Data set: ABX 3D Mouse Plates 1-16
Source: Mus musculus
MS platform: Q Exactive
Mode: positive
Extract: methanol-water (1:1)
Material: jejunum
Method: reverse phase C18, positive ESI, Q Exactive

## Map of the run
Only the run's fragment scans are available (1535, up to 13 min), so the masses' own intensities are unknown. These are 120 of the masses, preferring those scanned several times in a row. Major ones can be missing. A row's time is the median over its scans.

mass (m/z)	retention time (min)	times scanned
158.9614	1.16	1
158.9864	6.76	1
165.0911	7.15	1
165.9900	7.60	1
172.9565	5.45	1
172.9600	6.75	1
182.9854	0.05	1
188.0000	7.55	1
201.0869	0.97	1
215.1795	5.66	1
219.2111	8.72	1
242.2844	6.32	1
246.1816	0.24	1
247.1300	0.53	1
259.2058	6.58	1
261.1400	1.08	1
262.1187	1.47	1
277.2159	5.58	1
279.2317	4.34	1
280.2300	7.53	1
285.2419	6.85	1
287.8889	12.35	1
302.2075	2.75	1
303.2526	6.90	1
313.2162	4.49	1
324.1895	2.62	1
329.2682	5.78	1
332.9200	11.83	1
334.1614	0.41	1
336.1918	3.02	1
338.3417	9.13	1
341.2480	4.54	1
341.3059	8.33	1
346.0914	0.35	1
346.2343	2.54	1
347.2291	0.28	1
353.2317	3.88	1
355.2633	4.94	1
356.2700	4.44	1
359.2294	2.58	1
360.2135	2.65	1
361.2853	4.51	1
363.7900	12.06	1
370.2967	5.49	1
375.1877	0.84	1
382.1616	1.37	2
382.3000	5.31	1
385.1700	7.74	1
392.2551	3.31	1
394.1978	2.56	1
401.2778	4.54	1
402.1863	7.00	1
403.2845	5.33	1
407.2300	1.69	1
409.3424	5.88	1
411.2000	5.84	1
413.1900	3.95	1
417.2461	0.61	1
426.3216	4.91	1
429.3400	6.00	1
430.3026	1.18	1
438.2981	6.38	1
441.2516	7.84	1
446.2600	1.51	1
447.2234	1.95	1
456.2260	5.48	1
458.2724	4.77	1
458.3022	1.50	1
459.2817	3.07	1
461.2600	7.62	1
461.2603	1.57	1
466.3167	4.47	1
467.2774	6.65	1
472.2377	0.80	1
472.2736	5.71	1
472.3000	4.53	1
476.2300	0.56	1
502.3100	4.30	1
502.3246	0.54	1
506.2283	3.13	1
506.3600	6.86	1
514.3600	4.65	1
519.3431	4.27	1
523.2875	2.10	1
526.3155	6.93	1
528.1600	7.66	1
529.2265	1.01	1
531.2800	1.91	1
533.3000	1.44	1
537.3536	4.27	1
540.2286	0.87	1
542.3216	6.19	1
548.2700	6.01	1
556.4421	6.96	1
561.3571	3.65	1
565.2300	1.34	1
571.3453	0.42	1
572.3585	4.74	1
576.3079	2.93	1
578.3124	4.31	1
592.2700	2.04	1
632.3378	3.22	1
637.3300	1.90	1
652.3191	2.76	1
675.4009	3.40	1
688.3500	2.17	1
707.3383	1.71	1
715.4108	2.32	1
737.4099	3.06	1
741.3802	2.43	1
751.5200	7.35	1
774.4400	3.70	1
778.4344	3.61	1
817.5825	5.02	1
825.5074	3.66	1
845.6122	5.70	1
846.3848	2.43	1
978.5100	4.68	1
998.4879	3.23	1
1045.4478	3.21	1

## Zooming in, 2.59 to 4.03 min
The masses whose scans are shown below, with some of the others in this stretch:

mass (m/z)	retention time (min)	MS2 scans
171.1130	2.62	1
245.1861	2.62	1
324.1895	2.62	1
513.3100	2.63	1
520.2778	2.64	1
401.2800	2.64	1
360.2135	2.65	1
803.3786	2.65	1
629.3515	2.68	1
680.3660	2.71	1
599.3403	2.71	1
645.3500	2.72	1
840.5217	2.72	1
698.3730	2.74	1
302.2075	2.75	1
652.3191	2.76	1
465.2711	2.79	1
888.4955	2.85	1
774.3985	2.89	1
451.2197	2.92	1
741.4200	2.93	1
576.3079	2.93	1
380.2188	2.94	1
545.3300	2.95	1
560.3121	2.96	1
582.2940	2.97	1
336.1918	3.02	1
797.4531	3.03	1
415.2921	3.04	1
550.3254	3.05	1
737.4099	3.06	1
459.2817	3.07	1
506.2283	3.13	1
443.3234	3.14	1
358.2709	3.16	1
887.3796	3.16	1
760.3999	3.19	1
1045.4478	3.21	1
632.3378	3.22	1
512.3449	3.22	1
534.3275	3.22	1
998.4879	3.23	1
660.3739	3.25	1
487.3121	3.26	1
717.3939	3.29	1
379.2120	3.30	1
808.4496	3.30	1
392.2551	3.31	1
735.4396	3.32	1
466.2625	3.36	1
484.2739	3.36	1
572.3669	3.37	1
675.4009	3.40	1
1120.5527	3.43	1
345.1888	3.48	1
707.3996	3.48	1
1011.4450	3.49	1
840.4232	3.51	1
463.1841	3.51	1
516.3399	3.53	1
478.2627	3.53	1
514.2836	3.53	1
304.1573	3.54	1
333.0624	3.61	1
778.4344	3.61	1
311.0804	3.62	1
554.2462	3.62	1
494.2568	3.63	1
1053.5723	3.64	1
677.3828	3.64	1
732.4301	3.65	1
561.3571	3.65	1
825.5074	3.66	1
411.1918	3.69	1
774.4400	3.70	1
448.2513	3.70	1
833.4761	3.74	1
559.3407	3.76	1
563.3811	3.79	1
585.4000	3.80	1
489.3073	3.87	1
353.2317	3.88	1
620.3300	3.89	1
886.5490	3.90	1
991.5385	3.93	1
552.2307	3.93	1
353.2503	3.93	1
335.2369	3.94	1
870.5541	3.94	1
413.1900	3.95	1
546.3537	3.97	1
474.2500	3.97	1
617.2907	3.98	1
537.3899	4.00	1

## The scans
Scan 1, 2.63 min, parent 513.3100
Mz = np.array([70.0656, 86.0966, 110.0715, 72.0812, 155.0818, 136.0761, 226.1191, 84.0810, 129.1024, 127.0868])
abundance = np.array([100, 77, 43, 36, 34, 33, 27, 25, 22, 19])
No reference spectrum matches. Candidate ion formulas, none certain: C25H45N4O5S+, score 0.14. Fragments with one fitting formula: 155.0818 C7H11N2O2+, 136.0761 C8H10NO+, 129.1024 C6H13N2O+, 127.0868 C6H11N2O+, 110.0715 C5H8N3+, 86.0966 C5H12N+, 84.0810 C5H10N+, 72.0812 C4H10N+, 70.0656 C4H8N+. Often a marker: 136.0761 (tyrosine immonium), 110.0715 (histidine immonium), 86.0966 (leucine or isoleucine immonium); isomers are possible.

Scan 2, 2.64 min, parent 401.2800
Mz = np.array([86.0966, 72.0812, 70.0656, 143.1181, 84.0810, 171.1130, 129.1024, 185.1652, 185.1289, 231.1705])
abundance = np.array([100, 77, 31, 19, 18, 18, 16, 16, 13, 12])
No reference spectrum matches. Candidate ion formulas, none certain: C24H37N2O3+, score 0.75. If right, neutral C24H36N2O3, [M+H]+. Under C24H37N2O3+: fragment formulas: 231.1705 C11H23N2O3+, 185.1652 C10H21N2O+, 185.1289 C9H17N2O2+, 171.1130 C8H15N2O2+, 143.1181 C7H15N2O+, 129.1024 C6H13N2O+, 86.0966 C5H12N+, 84.0810 C5H10N+, 72.0812 C4H10N+, 70.0656 C4H8N+.

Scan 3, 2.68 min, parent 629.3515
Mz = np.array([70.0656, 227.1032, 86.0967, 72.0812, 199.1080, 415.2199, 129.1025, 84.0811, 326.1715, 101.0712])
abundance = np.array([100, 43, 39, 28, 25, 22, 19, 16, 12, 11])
Tentative composition C28H49N6O10+. Another ion of the same compound would help confirm this. Confidence 0.56.
Annotated peaks:
415.2199 C18H31N4O7+
326.1715 C15H24N3O5+
227.1032 C10H15N2O4+
199.1080 C9H15N2O3+
129.1025 C6H13N2O+
101.0712 C4H9N2O+
86.0967 C5H12N+
84.0811 C5H10N+
72.0812 C4H10N+
70.0656 C4H8N+

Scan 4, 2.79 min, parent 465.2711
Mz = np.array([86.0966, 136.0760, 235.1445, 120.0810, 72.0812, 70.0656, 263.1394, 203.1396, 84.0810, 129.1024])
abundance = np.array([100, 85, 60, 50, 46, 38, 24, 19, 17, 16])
Likely formula C23H36N4O6 ([M+H]+, ion C23H37N4O6+). Confidence 0.97.
Annotated peaks:
263.1394 C14H19N2O3+
235.1445 C13H19N2O2+
203.1396 C9H19N2O3+
136.0760 C8H10NO+
129.1024 C6H13N2O+
120.0810 C8H10N+
86.0966 C5H12N+
84.0810 C5H10N+
72.0812 C4H10N+
70.0656 C4H8N+

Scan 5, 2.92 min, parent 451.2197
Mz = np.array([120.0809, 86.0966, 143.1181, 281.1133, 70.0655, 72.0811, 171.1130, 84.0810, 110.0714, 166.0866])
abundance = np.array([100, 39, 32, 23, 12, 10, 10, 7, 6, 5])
Likely formula C21H30N4O7 ([M+H]+, ion C21H31N4O7+). Confidence 0.98.
Annotated peaks:
281.1133 C13H17N2O5+
171.1130 C8H15N2O2+
166.0866 C9H12NO2+
143.1181 C7H15N2O+
120.0809 C8H10N+
110.0714 C5H8N3+
86.0966 C5H12N+
84.0810 C5H10N+
72.0811 C4H10N+
70.0655 C4H8N+

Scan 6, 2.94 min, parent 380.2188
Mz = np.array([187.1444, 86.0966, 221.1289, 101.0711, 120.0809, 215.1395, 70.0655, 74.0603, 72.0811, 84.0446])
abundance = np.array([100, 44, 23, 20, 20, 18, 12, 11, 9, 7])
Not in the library, but it fragments like H-Thr-Phe-OH (CC(O)C(N)C(=O)NC(Cc1ccccc1)C(=O)O) offset by +113.0841 = +C6H11NO. 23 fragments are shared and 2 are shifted. Ion C19H30N3O5+, neutral C19H29N3O5. The formula is firmer than the structure.
Annotated peaks:
221.1289 C12H17N2O2+
215.1395 C10H19N2O3+
187.1444 C9H19N2O2+
120.0809 C8H10N+
101.0711 C4H9N2O+
86.0966 C5H12N+
84.0446 C4H6NO+
74.0603 C3H8NO+
72.0811 C4H10N+
70.0655 C4H8N+

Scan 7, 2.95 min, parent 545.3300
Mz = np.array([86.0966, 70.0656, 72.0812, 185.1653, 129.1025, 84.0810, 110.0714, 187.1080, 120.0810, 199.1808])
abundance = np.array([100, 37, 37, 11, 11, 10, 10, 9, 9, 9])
Tentative composition C24H45N6O8+. The call may need more than this one scan. Confidence 0.54.
Annotated peaks:
199.1808 C11H23N2O+
187.1080 C8H15N2O3+
185.1653 C10H21N2O+
129.1025 C6H13N2O+
120.0810 C8H10N+
110.0714 C5H8N3+
86.0966 C5H12N+
84.0810 C5H10N+
72.0812 C4H10N+
70.0656 C4H8N+

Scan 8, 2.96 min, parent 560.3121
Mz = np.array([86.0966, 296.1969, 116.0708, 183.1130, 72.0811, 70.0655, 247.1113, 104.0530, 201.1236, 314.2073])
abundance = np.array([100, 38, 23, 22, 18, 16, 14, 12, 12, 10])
Likely formula C25H45N5O7S ([M+H]+, ion C25H46N5O7S+). Confidence 0.99.
Annotated peaks:
314.2073 C15H28N3O4+
296.1969 C15H26N3O3+
201.1236 C9H17N2O3+
183.1130 C9H15N2O2+
116.0708 C5H10NO2+
104.0530 C4H10NS+
86.0966 C5H12N+
72.0811 C4H10N+
70.0655 C4H8N+

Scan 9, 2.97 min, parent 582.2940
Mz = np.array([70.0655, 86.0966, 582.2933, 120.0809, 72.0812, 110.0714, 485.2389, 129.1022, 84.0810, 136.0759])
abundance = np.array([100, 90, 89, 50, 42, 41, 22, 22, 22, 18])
Elutes with scan 8, and the two masses fit one molecule, C25H45N5O7S, as [M+H]+ there and [M+Na]+ here. The ion is then C25H45N5NaO7S+.
Annotated peaks:
582.2933 precursor
136.0759 C8H10NO+
129.1022 C6H13N2O+
120.0809 C8H10N+
110.0714 C5H8N3+
86.0966 C5H12N+
84.0810 C5H10N+
72.0812 C4H10N+
70.0655 C4H8N+

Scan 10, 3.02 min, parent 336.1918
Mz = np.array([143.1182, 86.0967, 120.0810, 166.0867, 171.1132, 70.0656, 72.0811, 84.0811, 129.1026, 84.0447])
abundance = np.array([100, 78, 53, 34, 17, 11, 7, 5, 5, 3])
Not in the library, but it fragments like Glu-Val-Phe (CC(C)C(NC(=O)C(N)CCC(=O)O)C(=O)NC(Cc1ccccc1)C(=O)O) offset by -58.0055 = -C2H2O2. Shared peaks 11, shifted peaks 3. Likely C17H25N3O4, observed as [M+H]+. The formula is firmer than the structure.
Annotated peaks:
171.1132 C8H15N2O2+
166.0867 C9H12NO2+
143.1182 C7H15N2O+
129.1026 C6H13N2O+
120.0810 C8H10N+
86.0967 C5H12N+
84.0811 C5H10N+
84.0447 C4H6NO+
72.0811 C4H10N+
70.0656 C4H8N+

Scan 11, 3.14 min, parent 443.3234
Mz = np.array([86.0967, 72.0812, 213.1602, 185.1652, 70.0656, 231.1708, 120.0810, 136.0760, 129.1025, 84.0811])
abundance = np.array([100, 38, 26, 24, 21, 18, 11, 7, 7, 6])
Likely formula C22H42N4O5 ([M+H]+, ion C22H43N4O5+). Confidence 1.00. Likely class: Polypeptides.
Annotated peaks:
231.1708 C11H23N2O3+
213.1602 C11H21N2O2+
185.1652 C10H21N2O+
136.0760 C8H10NO+
129.1025 C6H13N2O+
120.0810 C8H10N+
86.0967 C5H12N+
84.0811 C5H10N+
72.0812 C4H10N+
70.0656 C4H8N+

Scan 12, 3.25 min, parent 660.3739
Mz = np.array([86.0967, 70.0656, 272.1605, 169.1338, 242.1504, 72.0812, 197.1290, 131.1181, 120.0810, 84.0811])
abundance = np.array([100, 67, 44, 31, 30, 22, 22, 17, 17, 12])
Likely formula C32H49N7O8 ([M+H]+, ion C32H50N7O8+). Confidence 0.91. Likely class: Polypeptides.
Annotated peaks:
272.1605 C12H22N3O4+
242.1504 C11H20N3O3+
197.1290 C10H17N2O2+
169.1338 C9H17N2O+
131.1181 C6H15N2O+
120.0810 C8H10N+
86.0967 C5H12N+
84.0811 C5H10N+
72.0812 C4H10N+
70.0656 C4H8N+
Candidates for C32H49N7O8 [M+H]+, with the chance of each:
CC(C)CC(N)C(=O)NC(CCC(N)=O)C(=O)NC(Cc1ccccc1)C(=O)N1CCCC1C(=O)NC(C(=O)NCC(=O)O)C(C)C (in silico): 0.15
not listed: 0.85

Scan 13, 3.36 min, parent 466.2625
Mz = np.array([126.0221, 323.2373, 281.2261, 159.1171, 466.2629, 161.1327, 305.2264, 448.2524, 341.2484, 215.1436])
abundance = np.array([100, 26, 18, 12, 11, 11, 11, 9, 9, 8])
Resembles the [M+H-2H2O]+ spectrum of taurohyocholic acid (CC(CCC(=O)NCCS(=O)(=O)O)C1CCC2C3C(O)C(O)C4CC(O)CCC4(C)C3CCC12C, m/z 480.2778); the precursor differs by -CH2. (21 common, 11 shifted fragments) Ion formula C25H40NO5S+. The link is tentative.
Annotated peaks:
466.2629 precursor
448.2524 C25H38NO4S+ loss of H2O
341.2484 C23H33O2+
323.2373 C23H31O+
305.2264 C23H29+
161.1327 C12H17+
159.1171 C12H15+
126.0221 C2H8NO3S+

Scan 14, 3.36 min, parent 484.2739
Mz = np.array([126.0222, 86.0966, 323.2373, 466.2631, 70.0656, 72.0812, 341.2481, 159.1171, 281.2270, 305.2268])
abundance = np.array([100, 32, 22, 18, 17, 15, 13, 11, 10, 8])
Tentative composition C25H42NO6S+. Confidence 0.57.
Annotated peaks:
466.2631 C25H40NO5S+ loss of H2O
341.2481 C23H33O2+
323.2373 C23H31O+
305.2268 C23H29+
281.2270 C21H29+
159.1171 C12H15+
126.0222 C2H8NO3S+
86.0966 C5H12N+
72.0812 C4H10N+
70.0656 C4H8N+
Candidates, with the chance of each:
CC(CC(=O)NCCS(=O)(=O)O)C1CCC2C3C(O)CC4CC(=O)CCC4(C)C3CCC12C as [M+H]+ (in silico): 0.07
CC(CC(=O)NCCS(=O)(=O)O)C1CCC2C3C(O)C(O)C4CC(O)CCC4(C)C3CCC12C as [M+H-H2O]+ (in silico): 0.04
not listed: 0.89

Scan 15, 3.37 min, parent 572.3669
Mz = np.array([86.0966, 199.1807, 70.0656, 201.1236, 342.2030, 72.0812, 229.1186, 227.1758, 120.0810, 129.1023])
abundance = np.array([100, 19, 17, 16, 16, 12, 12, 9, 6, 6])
Likely formula C27H49N5O8 ([M+H]+, ion C27H50N5O8+). Confidence 0.99. Likely class: Carboxylic acids and derivatives.
Annotated peaks:
342.2030 C16H28N3O5+
229.1186 C10H17N2O4+
227.1758 C12H23N2O2+
201.1236 C9H17N2O3+
199.1807 C11H23N2O+
129.1023 C6H13N2O+
120.0810 C8H10N+
86.0966 C5H12N+
72.0812 C4H10N+
70.0656 C4H8N+

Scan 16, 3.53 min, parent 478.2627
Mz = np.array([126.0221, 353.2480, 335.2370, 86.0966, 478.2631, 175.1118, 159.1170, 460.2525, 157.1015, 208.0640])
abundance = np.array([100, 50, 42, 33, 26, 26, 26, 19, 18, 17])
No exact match. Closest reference: taurohyocholic acid, CC(CCC(=O)NCCS(=O)(=O)O)C1CCC2C3C(O)C(O)C4CC(O)CCC4(C)C3CCC12C ([M+H-2H2O]+ 480.2778), shifted by -2.0157 (-H2). 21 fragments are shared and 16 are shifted. That gives C26H40NO5S+. The scaffold is a hypothesis.
Annotated peaks:
478.2631 precursor
460.2525 C26H38NO4S+ loss of H2O
353.2480 C24H33O2+
335.2370 C24H31O+
208.0640 C7H14NO4S+
175.1118 C12H15O+
159.1170 C12H15+
157.1015 C12H13+
126.0221 C2H8NO3S+

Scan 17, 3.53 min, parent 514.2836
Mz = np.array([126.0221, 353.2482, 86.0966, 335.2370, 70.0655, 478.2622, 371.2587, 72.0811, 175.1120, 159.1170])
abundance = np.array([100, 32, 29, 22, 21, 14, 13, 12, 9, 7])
The ion is C26H44NO7S+. Confidence 1.00.
Annotated peaks:
478.2622 C26H40NO5S+ loss of 2 H2O
371.2587 C24H35O3+
353.2482 C24H33O2+
335.2370 C24H31O+
175.1120 C12H15O+
159.1170 C12H15+
126.0221 C2H8NO3S+
86.0966 C5H12N+
72.0811 C4H10N+
70.0655 C4H8N+

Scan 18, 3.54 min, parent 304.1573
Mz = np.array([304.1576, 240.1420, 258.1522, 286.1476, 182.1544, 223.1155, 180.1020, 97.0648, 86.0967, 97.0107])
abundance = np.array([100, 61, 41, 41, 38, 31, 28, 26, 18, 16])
Likely formula C14H25NO4S ([M+H]+, ion C14H26NO4S+). Confidence 0.93. Likely class: Carboxylic acids and derivatives.
Annotated peaks:
304.1576 precursor
286.1476 C14H24NO3S+ loss of H2O
258.1522 C13H24NO2S+ loss of CH2O2
240.1420 C13H22NOS+ loss of CH2O2 + H2O
223.1155 C13H19OS+
182.1544 C11H20NO+
180.1020 C10H14NO2+
97.0648 C6H9O+
97.0107 C5H5S+
86.0967 C5H12N+
Candidates for C14H25NO4S [M+H]+, with the chance of each:
O=C(O)CCCCCCCCCC1NC(C(=O)O)CS1 (in silico): 0.15
not listed: 0.85

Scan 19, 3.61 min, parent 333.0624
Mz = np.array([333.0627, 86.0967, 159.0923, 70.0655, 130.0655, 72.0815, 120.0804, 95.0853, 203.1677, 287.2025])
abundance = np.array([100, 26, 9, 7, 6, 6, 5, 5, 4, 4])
The ion is C12H14N4NaO4S+. Another ion of the same compound would help confirm this. Confidence 0.98.
Annotated peaks:
333.0627 precursor
159.0923 C10H11N2+
130.0655 C9H8N+
120.0804 C8H10N+
95.0853 C7H11+
72.0815 C4H10N+
70.0655 C4H8N+

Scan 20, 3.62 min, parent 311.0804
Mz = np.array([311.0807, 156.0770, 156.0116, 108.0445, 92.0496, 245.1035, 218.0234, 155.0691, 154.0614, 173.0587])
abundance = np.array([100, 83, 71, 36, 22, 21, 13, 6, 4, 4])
[M+H]+, C12H14N4O4S, COc1cc(NS(=O)(=O)c2ccc(N)cc2)nc(OC)n1, Sulfadimethoxine [level 2] The spectrum does not separate it from Sulfadoxine (COc1ncnc(NS(=O)(=O)c2ccc(N)cc2)c1OC).
Annotated peaks:
311.0807 precursor
245.1035 C12H13N4O2+ loss of H2O2S
218.0234 C6H8N3O4S+ loss of C6H7N
156.0770 C6H10N3O2+
156.0116 C6H6NO2S+
154.0614 C6H8N3O2+
108.0445 C6H6NO+
92.0496 C6H6N+

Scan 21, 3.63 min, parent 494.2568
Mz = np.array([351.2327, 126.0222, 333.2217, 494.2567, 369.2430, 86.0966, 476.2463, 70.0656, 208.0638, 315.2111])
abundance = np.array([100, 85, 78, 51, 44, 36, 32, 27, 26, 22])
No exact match. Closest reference: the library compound, CC(CCC(=O)NCCS(=O)(=O)O)C1CCC2C3C=CC4CC(=O)CCC4(C)C3CC(O)C12C ([M+H]+ 496.2727), shifted by -2.0157 (-H2). 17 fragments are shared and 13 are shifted. So [M+H]+ of C26H39NO6S. The scaffold is a hypothesis.
Annotated peaks:
494.2567 precursor
476.2463 C26H38NO5S+ loss of H2O
351.2327 C24H31O2+
333.2217 C24H29O+
315.2111 C24H27+
208.0638 C7H14NO4S+
126.0222 C2H8NO3S+
86.0966 C5H12N+
70.0656 C4H8N+

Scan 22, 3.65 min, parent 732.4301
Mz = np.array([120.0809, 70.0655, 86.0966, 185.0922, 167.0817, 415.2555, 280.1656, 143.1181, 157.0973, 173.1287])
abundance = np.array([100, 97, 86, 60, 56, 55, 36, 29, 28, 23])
Likely formula C36H57N7O9 ([M+H]+, ion C36H58N7O9+). Confidence 0.96.
Annotated peaks:
415.2555 C19H35N4O6+
280.1656 C14H22N3O3+
185.0922 C8H13N2O3+
173.1287 C8H17N2O2+
167.0817 C8H11N2O2+
157.0973 C7H13N2O2+
143.1181 C7H15N2O+
120.0809 C8H10N+
86.0966 C5H12N+
70.0655 C4H8N+

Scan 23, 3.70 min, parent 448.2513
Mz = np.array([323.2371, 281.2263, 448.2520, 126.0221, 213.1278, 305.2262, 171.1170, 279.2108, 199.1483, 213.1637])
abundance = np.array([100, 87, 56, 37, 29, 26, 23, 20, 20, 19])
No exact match. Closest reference: a known compound, CC(CC(=O)NCCS(=O)(=O)O)C1CCC2C3C(O)CC4CC(O)CCC4(C)C3CC(O)C12C ([M+H-2H2O]+ 466.2622), shifted by -18.0106 (-H2O). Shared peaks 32, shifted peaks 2. That gives C25H38NO4S+. The formula is firmer than the structure.
Annotated peaks:
448.2520 precursor
323.2371 C23H31O+
305.2262 C23H29+
281.2263 C21H29+
279.2108 C21H27+
213.1637 C16H21+
213.1278 C15H17O+
199.1483 C15H19+
171.1170 C13H15+
126.0221 C2H8NO3S+

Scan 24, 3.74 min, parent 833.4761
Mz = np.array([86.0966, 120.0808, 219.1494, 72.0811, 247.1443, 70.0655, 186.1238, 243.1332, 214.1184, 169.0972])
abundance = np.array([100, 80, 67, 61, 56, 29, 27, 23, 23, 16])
The ion is C40H65N8O11+. Confidence 0.90.
Annotated peaks:
247.1443 C14H19N2O2+
243.1332 C9H17N5O3+•
219.1494 C13H19N2O+
214.1184 C9H16N3O3+
186.1238 C8H16N3O2+
169.0972 C8H13N2O2+
120.0808 C8H10N+
86.0966 C5H12N+
72.0811 C4H10N+
70.0655 C4H8N+

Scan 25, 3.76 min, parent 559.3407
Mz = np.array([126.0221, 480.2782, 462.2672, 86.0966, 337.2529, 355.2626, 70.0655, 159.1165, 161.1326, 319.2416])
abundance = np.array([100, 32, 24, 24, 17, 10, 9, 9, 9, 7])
Tentative composition C28H51N2O7S+. Confidence 0.59.
Annotated peaks:
480.2782 C26H42NO5S+
462.2672 C26H40NO4S+
337.2529 C16H37N2O3S+
319.2416 C16H35N2O2S+
161.1326 C12H17+
159.1165 C12H15+
126.0221 C2H8NO3S+
86.0966 C5H12N+
70.0655 C4H8N+
Candidates for C28H47NO7S [M+NH4]+, with the chance of each:
CC(CCC(=O)NCCS(=O)(=O)O)C1CCC2C3C(=O)CC4CC(OCCO)CCC4(C)C3CCC12C (in silico): 0.11
not listed: 0.89

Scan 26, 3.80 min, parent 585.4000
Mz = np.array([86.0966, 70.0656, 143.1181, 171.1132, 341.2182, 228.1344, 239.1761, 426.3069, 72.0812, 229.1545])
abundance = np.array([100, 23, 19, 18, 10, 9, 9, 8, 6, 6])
Likely formula C28H52N6O7 ([M+H]+, ion C28H53N6O7+). Confidence 0.98.
Annotated peaks:
426.3069 C21H40N5O4+
341.2182 C16H29N4O4+
239.1761 C13H23N2O2+
229.1545 C11H21N2O3+
228.1344 C10H18N3O3+
171.1132 C8H15N2O2+
143.1181 C7H15N2O+
86.0966 C5H12N+
72.0812 C4H10N+
70.0656 C4H8N+

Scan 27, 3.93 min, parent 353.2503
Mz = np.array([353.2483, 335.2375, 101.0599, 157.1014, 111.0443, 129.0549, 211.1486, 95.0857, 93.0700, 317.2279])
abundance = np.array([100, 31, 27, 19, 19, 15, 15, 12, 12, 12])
Tentative composition C24H33O2+. Confidence 0.66.
Annotated peaks:
353.2483 precursor
335.2375 C24H31O+ loss of H2O
317.2279 C24H29+ loss of 2 H2O
211.1486 C16H19+
157.1014 C12H13+
111.0443 C6H7O2+
101.0599 C5H9O2+
95.0857 C7H11+
93.0700 C7H9+

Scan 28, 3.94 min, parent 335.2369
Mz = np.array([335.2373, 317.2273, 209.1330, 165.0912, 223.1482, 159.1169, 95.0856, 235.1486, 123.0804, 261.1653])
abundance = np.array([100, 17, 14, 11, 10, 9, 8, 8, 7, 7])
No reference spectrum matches. Formula: undetermined. Neutral losses: H2O to 317.2273. Fragments with one fitting formula: 159.1169 C12H15+, 123.0804 C8H11O+, 95.0856 C7H11+.

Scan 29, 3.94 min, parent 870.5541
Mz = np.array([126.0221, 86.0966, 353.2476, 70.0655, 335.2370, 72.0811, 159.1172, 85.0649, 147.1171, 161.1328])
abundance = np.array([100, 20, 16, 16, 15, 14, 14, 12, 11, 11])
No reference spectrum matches. Formula: undetermined. Fragments with one fitting formula: 161.1328 C12H17+, 159.1172 C12H15+, 147.1171 C11H15+, 86.0966 C5H12N+, 85.0649 C5H9O+, 72.0811 C4H10N+, 70.0655 C4H8N+. Often a marker: 86.0966 (leucine or isoleucine immonium), 70.0655 (proline immonium); isomers are possible.

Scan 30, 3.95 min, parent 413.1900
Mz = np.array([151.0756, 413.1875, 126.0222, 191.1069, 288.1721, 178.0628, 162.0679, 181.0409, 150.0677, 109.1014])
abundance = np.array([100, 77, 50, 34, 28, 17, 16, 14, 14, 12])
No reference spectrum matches. Formula: undetermined. Fragments with one fitting formula: 109.1014 C8H13+.

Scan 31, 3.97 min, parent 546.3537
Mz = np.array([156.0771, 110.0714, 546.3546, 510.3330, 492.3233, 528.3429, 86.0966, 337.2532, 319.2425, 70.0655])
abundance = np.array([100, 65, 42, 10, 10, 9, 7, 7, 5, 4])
Likely formula C30H47N3O6 ([M+H]+, ion C30H48N3O6+). Confidence 0.99. Likely class: Steroids and steroid derivatives.
Annotated peaks:
546.3546 precursor
528.3429 C30H46N3O5+ loss of H2O
510.3330 C30H44N3O4+ loss of 2 H2O
492.3233 C30H42N3O3+ loss of 3 H2O
337.2532 C24H33O+
319.2425 C24H31+
156.0771 C6H10N3O2+
110.0714 C5H8N3+
86.0966 C5H12N+
70.0655 C4H8N+
Candidates for C30H47N3O6 [M+H]+, with the chance of each:
His-CA, CC(CCC(=O)NC(Cc1cnc[nH]1)C(=O)O)C1CCC2C3C(O)CC4CC(O)CCC4(C)C3CC(O)C12C: 0.14
His-bMCA, CC(CCC(=O)NC(Cc1cnc[nH]1)C(=O)O)C1CCC2C3C(O)C(O)C4CC(O)CCC4(C)C3CCC12C (in silico): 0.08
not listed: 0.78

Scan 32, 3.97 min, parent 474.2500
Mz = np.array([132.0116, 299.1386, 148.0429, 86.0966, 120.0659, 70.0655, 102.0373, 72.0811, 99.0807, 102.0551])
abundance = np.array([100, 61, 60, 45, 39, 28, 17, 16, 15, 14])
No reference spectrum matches. Formula: undetermined. Fragments with one fitting formula: 120.0659 C4H10NO3+, 102.0551 C4H8NO2+, 99.0807 C6H11O+, 86.0966 C5H12N+, 72.0811 C4H10N+, 70.0655 C4H8N+. Often a marker: 86.0966 (leucine or isoleucine immonium), 70.0655 (proline immonium); isomers are possible.

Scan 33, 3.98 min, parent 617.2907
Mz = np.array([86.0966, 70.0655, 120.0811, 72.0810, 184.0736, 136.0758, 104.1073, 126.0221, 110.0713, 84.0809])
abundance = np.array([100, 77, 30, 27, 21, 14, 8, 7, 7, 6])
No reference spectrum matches. Formula: undetermined. Fragments with one fitting formula: 136.0758 C8H10NO+, 120.0811 C8H10N+, 110.0713 C5H8N3+, 104.1073 C5H14NO+, 86.0966 C5H12N+, 84.0809 C5H10N+, 72.0810 C4H10N+, 70.0655 C4H8N+. Often a marker: 120.0811 (phenylalanine immonium), 70.0655 (proline immonium); isomers are possible.

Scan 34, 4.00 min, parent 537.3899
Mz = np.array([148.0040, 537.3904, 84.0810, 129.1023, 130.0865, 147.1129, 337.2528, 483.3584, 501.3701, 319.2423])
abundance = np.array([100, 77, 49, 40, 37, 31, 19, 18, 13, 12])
[M+H]+ of C30H52N2O6; probably Lys-CA, CC(CCC(=O)NC(CCCCN)C(=O)O)C1CCC2C3C(O)CC4CC(O)CCC4(C)C3CC(O)C12C or a near isomer. Confidence 0.82.
Annotated peaks:
537.3904 precursor
501.3701 C30H49N2O4+ loss of 2 H2O
483.3584 C30H47N2O3+ loss of 3 H2O
147.1129 C6H15N2O2+
130.0865 C6H12NO2+
129.1023 C6H13N2O+
84.0810 C5H10N+
Candidates for C30H52N2O6 [M+H]+, with the chance of each:
Lys-CA, CC(CCC(=O)NC(CCCCN)C(=O)O)C1CCC2C3C(O)CC4CC(O)CCC4(C)C3CC(O)C12C: 0.31
not listed: 0.69

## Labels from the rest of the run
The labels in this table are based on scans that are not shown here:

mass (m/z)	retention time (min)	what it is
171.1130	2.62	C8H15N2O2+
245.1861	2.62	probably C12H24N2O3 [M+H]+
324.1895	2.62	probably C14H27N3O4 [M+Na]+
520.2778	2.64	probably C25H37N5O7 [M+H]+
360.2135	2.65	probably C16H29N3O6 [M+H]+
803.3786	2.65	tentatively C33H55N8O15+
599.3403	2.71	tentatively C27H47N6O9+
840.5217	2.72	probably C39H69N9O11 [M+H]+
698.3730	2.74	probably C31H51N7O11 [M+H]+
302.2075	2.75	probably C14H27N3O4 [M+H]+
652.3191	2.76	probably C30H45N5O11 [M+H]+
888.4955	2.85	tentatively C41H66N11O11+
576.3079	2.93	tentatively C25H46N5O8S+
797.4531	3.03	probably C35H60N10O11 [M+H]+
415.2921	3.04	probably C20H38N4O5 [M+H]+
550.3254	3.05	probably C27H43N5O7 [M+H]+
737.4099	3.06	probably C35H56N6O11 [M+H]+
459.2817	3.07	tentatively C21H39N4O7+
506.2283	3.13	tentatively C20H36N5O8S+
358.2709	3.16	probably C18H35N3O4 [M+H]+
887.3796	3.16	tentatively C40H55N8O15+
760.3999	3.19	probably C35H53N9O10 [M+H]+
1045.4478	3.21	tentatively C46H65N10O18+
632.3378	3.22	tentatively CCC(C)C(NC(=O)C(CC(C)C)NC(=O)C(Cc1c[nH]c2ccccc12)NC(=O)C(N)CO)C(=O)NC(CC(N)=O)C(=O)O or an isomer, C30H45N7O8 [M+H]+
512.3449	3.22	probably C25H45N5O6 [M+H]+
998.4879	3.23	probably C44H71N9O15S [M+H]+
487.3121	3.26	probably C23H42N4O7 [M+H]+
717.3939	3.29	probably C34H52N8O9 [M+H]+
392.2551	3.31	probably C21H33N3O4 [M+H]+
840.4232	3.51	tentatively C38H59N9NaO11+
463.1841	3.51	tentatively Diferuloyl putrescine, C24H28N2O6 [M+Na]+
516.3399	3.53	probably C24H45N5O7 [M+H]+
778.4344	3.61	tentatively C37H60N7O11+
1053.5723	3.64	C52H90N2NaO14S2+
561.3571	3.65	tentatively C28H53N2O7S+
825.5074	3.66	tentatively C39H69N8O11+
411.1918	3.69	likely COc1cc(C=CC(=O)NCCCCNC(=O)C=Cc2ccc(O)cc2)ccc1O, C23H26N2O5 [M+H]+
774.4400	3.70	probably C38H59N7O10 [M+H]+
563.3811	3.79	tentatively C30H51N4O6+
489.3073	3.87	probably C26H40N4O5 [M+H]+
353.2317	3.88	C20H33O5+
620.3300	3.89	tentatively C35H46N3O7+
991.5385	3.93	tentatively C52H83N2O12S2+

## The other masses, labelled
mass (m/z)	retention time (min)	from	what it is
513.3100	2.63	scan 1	not assigned
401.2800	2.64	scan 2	not assigned
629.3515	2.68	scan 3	tentatively C28H49N6O10+
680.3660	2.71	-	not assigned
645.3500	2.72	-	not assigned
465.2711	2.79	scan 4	probably C23H36N4O6 [M+H]+
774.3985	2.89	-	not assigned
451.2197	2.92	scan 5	probably C21H30N4O7 [M+H]+
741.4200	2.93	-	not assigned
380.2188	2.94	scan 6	C19H30N3O5+
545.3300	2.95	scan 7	tentatively C24H45N6O8+
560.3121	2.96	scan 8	probably C25H45N5O7S [M+H]+
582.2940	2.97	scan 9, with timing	probably [M+Na]+ of the molecule that gives 560.3121 (C25H45N5O7S)
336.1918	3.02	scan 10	probably C17H25N3O4 [M+H]+
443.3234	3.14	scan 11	probably C22H42N4O5 [M+H]+
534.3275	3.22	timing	probably [M+Na]+ of the molecule that gives 512.3449 (C25H45N5O6)
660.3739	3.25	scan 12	probably C32H49N7O8 [M+H]+
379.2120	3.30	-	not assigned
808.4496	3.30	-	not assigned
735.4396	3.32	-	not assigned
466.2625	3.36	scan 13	C25H40NO5S+
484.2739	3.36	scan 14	tentatively C25H42NO6S+
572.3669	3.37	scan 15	probably C27H49N5O8 [M+H]+
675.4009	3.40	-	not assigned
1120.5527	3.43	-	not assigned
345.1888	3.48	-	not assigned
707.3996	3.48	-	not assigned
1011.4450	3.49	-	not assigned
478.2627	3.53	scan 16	C26H40NO5S+
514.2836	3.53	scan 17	C26H44NO7S+
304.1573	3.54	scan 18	probably C14H25NO4S [M+H]+
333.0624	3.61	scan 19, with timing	probably [M+Na]+ of the molecule that gives 311.0804 (putatively Sulfadimethoxine or an isomer), often an added standard
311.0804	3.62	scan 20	putatively Sulfadimethoxine or an isomer, C12H14N4O4S [M+H]+, often an added standard
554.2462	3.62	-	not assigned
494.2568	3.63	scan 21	probably C26H39NO6S [M+H]+
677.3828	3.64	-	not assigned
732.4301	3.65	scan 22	probably C36H57N7O9 [M+H]+
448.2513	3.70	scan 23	C25H38NO4S+
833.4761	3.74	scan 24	C40H65N8O11+
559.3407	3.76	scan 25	tentatively C28H51N2O7S+
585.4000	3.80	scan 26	probably C28H52N6O7 [M+H]+
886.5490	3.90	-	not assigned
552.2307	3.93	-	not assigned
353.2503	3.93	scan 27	tentatively C24H33O2+
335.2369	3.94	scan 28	not assigned
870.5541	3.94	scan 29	not assigned
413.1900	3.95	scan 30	not assigned
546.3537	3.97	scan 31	probably C30H47N3O6 [M+H]+
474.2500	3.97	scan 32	not assigned
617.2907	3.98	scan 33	not assigned
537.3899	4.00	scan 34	likely Lys-CA or an isomer, C30H52N2O6 [M+H]+

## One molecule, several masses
- At 2.96 min, 2 masses probably come from one molecule, C25H45N5O7S: 560.3121 [M+H]+ and 582.2940 [M+Na]+.
- At 3.22 min, 2 masses probably come from one molecule, C25H45N5O6: 512.3449 [M+H]+ and 534.3275 [M+Na]+.
- At 3.62 min, 2 masses probably come from one molecule, putatively Sulfadimethoxine or an isomer (C12H14N4O4S), often an added standard: 311.0804 [M+H]+ and 333.0624 [M+Na]+.